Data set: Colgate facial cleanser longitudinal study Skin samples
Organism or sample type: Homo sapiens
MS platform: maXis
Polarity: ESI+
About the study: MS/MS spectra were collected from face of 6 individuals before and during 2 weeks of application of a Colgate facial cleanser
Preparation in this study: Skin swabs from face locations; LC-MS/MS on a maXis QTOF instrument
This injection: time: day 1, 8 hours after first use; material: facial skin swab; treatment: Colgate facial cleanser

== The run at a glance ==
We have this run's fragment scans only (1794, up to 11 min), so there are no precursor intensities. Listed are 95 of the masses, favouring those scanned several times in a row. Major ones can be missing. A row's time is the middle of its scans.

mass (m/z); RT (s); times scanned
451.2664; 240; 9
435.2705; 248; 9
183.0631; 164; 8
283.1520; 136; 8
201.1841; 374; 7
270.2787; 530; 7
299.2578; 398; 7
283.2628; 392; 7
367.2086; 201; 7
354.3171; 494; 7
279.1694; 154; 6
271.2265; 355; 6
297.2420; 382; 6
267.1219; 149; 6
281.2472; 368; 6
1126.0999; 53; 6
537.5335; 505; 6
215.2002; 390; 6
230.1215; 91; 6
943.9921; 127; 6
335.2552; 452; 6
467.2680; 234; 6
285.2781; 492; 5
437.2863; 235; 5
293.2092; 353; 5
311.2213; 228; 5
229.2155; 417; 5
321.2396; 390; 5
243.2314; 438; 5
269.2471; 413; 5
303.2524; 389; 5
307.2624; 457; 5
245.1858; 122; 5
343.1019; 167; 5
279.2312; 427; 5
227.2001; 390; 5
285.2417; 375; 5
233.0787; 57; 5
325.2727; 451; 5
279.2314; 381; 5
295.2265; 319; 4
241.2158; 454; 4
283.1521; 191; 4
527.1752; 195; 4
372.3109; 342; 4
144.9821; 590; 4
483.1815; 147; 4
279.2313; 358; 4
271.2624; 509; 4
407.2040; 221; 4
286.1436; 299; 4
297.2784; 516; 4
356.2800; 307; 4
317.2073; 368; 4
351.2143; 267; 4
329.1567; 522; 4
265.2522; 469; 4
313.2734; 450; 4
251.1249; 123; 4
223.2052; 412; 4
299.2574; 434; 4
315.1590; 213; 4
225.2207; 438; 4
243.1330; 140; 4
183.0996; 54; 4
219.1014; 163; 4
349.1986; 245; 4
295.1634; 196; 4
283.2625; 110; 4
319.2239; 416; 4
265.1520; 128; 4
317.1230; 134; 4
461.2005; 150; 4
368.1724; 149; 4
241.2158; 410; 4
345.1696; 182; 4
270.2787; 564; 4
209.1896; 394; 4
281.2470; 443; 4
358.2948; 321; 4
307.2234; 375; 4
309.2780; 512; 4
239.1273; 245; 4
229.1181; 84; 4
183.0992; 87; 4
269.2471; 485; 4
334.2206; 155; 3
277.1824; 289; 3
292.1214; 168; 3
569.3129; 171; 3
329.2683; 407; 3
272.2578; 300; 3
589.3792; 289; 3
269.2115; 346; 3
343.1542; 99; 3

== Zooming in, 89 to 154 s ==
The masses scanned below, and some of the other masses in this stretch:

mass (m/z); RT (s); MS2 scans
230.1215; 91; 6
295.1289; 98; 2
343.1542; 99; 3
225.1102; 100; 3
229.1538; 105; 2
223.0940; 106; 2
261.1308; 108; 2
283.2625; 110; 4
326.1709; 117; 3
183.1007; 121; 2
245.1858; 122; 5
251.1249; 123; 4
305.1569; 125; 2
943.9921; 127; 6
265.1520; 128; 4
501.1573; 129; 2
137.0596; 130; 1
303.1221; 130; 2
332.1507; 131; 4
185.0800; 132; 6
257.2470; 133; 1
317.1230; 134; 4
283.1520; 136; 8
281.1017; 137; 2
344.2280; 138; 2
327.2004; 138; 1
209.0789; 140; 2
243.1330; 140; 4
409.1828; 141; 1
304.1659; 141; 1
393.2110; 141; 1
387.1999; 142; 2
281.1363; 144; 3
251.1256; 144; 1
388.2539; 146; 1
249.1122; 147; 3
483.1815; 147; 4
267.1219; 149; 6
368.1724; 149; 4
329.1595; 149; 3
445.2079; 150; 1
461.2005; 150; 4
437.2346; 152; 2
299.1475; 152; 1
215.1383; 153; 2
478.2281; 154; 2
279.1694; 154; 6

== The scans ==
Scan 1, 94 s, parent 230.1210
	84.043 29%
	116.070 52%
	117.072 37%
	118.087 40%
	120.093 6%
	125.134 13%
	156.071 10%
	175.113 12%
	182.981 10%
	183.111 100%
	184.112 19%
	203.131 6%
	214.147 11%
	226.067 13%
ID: Composition C10H17N2O4+; not identified further. What was isolated is the M+1 isotope of that ion.

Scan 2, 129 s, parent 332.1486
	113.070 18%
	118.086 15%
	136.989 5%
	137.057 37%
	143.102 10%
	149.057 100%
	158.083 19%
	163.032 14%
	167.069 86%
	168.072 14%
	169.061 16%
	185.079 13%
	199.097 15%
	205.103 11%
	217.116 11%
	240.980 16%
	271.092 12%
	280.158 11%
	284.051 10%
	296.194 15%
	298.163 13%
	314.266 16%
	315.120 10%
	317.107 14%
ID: Tentative composition C18H22NO5+. A better scan would help confirm this. Some main peaks are unassigned, so the spectrum may be mixed.

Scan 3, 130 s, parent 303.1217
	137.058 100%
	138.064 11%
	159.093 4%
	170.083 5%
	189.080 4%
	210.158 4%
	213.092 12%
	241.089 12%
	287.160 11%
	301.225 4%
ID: Tentative composition C17H19O5+. Some main peaks are unassigned, so the spectrum may be mixed.

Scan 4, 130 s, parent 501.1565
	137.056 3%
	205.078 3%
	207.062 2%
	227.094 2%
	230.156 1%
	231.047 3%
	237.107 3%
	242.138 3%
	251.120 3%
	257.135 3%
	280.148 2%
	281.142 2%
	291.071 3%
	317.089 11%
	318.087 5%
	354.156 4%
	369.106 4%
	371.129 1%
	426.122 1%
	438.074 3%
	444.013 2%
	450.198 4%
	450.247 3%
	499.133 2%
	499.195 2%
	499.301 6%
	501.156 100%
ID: Composition C20H30NaO13+; not identified further. Another ion of the same compound would help confirm this.

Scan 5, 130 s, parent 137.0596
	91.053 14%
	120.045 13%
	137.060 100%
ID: Ion C8H9O2+, likely [M+H]+ of C8H8O2; structure open. A better scan would help confirm this. Estimated probability 0.79.
Assigned peaks: 91.053 = C7H7+ loss of CH2O2 | 137.060 = precursor
Ranked candidates for C8H8O2 [M+H]+: 3-methoxy-6-methylidenecyclohexa-2,4-dien-1-one, C=C1C=CC(OC)=CC1=O: 0.13 | 4-methoxy-6-methylidenecyclohexa-2,4-dien-1-one, C=C1C=C(OC)C=CC1=O: 0.07 | 2-methoxy-4-methylidenecyclohexa-2,5-dien-1-one, C=C1C=CC(=O)C(OC)=C1: 0.06 | Methyl benzoate, COC(=O)c1ccccc1: 0.05 | 3-methoxy-4-methylidenecyclohexa-2,5-dien-1-one, C=C1C=CC(=O)C=C1OC: 0.03 | not listed: 0.66

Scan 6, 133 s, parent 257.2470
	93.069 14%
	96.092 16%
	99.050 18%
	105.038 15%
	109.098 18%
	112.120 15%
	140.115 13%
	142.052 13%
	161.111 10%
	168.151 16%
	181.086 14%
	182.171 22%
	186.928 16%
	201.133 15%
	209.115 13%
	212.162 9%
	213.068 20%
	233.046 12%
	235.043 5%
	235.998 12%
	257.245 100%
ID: Tentative composition C16H33O2+. A better scan would help confirm this.

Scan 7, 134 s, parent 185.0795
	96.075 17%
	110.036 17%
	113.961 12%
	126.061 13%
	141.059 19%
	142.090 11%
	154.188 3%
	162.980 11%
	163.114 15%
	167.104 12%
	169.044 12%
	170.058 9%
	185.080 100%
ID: Tentative composition C9H13O4+. A better scan would help confirm this. Some main peaks are unassigned, so the spectrum may be mixed.

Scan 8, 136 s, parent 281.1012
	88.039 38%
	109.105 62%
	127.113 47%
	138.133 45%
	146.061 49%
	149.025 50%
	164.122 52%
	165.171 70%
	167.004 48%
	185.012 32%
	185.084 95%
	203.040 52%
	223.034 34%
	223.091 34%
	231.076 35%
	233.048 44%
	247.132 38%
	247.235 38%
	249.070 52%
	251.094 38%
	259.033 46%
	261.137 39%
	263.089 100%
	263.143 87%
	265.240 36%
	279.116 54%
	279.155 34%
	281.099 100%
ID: Tentative composition C14H17O6+. A better scan would help confirm this. Some main peaks are unassigned, so the spectrum may be mixed.

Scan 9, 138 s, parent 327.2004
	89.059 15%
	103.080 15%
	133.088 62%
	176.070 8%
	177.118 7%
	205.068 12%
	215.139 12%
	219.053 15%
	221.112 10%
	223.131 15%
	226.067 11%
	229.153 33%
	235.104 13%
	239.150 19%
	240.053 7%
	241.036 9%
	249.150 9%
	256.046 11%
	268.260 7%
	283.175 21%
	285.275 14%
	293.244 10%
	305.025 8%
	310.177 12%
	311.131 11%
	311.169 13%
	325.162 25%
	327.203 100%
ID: Tentative composition C14H31O8+. Some main peaks are unassigned, so the spectrum may be mixed.

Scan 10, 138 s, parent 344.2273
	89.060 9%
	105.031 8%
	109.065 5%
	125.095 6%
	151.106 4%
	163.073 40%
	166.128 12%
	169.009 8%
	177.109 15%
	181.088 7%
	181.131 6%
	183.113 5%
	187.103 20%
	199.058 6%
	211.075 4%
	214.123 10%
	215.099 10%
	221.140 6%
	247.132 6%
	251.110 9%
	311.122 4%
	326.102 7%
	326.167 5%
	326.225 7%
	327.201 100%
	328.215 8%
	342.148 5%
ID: [M+NH4]+ of C14H30O8; best candidate, uncertain: heptaethylene glycol, OCCOCCOCCOCCOCCOCCOCCO. A better scan would help confirm this. Estimated probability 0.55.
Assigned peaks: 89.060 = C4H9O2+ | 109.065 = C7H9O+ | 125.095 = C8H13O+ | 327.201 = C14H31O8+ loss of NH3
Ranked candidates for C14H30O8 [M+NH4]+: heptaethylene glycol, OCCOCCOCCOCCOCCOCCOCCO: 0.55 | not listed: 0.45

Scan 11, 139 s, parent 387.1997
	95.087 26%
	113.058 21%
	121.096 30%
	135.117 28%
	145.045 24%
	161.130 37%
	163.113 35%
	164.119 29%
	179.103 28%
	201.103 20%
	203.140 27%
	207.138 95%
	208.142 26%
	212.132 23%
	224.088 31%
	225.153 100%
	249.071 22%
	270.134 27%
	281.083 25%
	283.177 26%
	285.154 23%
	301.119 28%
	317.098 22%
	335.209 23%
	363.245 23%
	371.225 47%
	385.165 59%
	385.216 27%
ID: Composition C19H31O8+; not identified further. A better scan would help confirm this. Some main peaks are unassigned, so the spectrum may be mixed.

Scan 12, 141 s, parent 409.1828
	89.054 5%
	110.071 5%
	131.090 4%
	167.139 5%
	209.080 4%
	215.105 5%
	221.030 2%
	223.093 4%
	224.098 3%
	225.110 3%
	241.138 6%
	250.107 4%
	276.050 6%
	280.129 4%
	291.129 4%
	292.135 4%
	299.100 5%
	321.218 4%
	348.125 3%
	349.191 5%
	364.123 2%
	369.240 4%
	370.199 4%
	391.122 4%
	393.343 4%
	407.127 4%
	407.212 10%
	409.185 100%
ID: Tentative composition C16H34KO9+. Another ion of the same compound would help confirm this.

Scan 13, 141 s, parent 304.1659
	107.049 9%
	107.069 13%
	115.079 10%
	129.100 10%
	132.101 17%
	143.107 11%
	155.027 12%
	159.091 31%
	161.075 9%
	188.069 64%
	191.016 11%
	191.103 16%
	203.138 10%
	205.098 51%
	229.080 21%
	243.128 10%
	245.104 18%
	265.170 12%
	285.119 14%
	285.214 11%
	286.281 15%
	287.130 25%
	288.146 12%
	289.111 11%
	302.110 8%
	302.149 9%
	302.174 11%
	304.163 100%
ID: Likely Val-trp, CC(C)C(N)C(=O)NC(Cc1c[nH]c2ccccc12)C(=O)O or a close isomer (C16H21N3O3, [M+H]+). Estimated probability 0.72.
Assigned peaks: 107.049 = C7H7O+ | 132.101 = C6H14NO2+ | 143.107 = C8H15O2+ | 159.091 = C10H11N2+ | 188.069 = C11H10NO2+ | 205.098 = C11H13N2O2+ loss of C5H9NO | 304.163 = precursor
Ranked candidates for C16H21N3O3 [M+H]+: Val-trp, CC(C)C(N)C(=O)NC(Cc1c[nH]c2ccccc12)C(=O)O: 0.43 | 2-(2-aminopentanoylamino)-3-(1H-indol-3-yl)propanoic acid, CCCC(N)C(=O)NC(Cc1c[nH]c2ccccc12)C(=O)O: 0.05 | not listed: 0.52

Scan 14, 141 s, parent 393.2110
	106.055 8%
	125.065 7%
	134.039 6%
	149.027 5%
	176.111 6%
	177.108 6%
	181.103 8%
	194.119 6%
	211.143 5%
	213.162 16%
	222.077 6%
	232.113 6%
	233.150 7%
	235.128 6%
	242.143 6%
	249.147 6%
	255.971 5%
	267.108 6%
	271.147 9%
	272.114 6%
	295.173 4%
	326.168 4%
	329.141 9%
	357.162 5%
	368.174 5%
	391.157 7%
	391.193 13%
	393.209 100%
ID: Tentative composition C16H34NaO9+. Another ion of the same compound would help confirm this.

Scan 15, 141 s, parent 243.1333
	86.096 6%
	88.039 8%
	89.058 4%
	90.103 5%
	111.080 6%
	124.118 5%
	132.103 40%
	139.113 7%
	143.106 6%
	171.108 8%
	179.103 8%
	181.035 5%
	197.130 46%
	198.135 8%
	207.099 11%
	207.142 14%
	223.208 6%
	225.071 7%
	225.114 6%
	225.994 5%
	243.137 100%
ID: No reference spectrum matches. Formula: undetermined. Fragments with one fitting formula: 139.113 C9H15O+, 132.103 C6H14NO2+, 90.103 C3H12N3+, 88.039 C3H6NO2+, 86.096 C5H12N+.

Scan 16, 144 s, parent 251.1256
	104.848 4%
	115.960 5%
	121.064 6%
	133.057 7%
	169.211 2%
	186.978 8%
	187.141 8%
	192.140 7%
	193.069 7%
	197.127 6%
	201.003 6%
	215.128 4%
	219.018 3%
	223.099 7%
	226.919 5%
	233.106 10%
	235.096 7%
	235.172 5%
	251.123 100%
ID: Tentative composition C12H20NaO4+. A better scan would help confirm this.

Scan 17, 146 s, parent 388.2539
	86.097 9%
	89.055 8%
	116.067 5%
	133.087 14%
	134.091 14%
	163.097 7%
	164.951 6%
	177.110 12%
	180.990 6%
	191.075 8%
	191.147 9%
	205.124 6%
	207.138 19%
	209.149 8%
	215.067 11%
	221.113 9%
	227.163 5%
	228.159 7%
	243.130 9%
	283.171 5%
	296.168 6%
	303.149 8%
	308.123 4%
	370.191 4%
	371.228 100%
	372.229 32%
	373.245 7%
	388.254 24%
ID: Likely Octaethylene glycol, OCCOCCOCCOCCOCCOCCOCCOCCO (C16H34O9, [M+NH4]+). Estimated probability 0.85. Likely class: Organooxygen compounds. A better scan would help confirm this.
Assigned peaks: 163.097 = C7H15O4+ (*COCCOCCOCCO) | 207.138 = C13H19O2+ | 227.163 = C13H23O3+ | 371.228 = C16H35O9+ loss of NH3 | 388.254 = precursor
Ranked candidates for C16H34O9 [M+NH4]+: Octaethylene glycol, OCCOCCOCCOCCOCCOCCOCCOCCO: 0.85 | not listed: 0.15

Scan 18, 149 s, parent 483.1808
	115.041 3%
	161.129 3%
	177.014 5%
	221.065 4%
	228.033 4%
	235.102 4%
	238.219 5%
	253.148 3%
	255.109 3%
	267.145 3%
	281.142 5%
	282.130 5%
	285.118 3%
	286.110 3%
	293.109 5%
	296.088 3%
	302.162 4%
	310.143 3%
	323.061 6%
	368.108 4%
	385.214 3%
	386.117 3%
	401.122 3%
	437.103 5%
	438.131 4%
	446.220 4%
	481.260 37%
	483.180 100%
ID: Tentative composition C21H32NaO11+. Another ion of the same compound would help confirm this.

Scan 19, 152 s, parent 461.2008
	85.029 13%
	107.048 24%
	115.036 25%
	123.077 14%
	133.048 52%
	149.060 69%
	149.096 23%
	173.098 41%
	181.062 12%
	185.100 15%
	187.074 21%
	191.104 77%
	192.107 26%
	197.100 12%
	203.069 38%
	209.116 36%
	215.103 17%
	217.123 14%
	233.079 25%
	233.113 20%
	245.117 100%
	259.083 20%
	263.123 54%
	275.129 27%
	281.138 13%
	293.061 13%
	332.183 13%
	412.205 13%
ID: Likely CC(CCc1ccc(O)cc1)OC1OC(COC2OCC(O)(CO)C2O)C(O)C(O)C1O or a close isomer (C21H32O11, [M+H]+).

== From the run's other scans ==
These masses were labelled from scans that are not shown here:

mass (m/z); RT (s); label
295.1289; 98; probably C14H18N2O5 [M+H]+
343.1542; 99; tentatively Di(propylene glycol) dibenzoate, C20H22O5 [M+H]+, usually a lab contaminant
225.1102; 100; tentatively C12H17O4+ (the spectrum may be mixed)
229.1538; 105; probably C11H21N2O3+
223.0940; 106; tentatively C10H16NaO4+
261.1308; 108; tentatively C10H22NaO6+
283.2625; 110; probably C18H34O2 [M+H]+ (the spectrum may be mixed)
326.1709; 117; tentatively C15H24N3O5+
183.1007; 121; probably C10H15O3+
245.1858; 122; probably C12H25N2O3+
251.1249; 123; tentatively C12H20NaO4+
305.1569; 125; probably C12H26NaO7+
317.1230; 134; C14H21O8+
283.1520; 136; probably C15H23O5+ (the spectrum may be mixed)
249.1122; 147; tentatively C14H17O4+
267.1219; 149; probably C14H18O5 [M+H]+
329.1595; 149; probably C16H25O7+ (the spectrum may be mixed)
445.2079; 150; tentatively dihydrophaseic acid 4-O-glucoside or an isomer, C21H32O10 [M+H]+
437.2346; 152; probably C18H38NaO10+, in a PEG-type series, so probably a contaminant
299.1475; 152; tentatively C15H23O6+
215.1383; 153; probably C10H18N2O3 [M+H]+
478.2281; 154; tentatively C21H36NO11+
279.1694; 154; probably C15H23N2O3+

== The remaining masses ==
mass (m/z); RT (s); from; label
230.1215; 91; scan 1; perhaps an isotope peak of C10H17N2O4+
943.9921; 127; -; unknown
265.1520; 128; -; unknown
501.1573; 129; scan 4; probably C20H30NaO13+
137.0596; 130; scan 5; probably C8H8O2 [M+H]+
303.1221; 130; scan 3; tentatively C17H19O5+ (the spectrum may be mixed)
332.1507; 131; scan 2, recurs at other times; tentatively C18H22NO5+ (the spectrum may be mixed) (perhaps background, or a peak's tail)
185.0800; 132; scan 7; tentatively C9H13O4+ (the spectrum may be mixed)
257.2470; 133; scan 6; tentatively C16H33O2+
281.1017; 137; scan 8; tentatively C14H17O6+ (the spectrum may be mixed)
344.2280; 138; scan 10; tentatively heptaethylene glycol, C14H30O8 [M+NH4]+, usually a lab contaminant
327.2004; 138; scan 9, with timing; probably [M+H]+ of the molecule that gives 344.2280 (tentatively heptaethylene glycol), usually a lab contaminant
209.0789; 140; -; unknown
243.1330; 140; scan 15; unknown
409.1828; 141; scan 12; tentatively C16H34KO9+
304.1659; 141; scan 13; likely Val-trp or an isomer, C16H21N3O3 [M+H]+
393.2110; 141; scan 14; tentatively C16H34NaO9+, in a PEG-type series, so probably a contaminant
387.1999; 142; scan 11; probably C19H31O8+ (the spectrum may be mixed)
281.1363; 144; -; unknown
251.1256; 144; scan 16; tentatively C12H20NaO4+
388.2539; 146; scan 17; likely Octaethylene glycol, C16H34O9 [M+NH4]+, usually a lab contaminant
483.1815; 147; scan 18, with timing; probably [M+Na]+ of the molecule that gives 461.2005 (C21H32O11)
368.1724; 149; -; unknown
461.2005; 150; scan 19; likely CC(CCc1ccc(O)cc1)OC1OC(COC2OCC(O)(CO)C2O)C(O)C(O)C1O or an isomer, C21H32O11 [M+H]+

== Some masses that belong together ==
- At 138 s, 2 masses probably come from one molecule, tentatively heptaethylene glycol (C14H30O8), usually a lab contaminant: 344.2280 [M+NH4]+ and 327.2004 [M+H]+.
- At 150 s, 2 masses probably come from one molecule, likely CC(CCc1ccc(O)cc1)OC1OC(COC2OCC(O)(CO)C2O)C(O)C(O)C1O or an isomer (C21H32O11): 461.2005 [M+H]+ and 483.1815 [M+Na]+.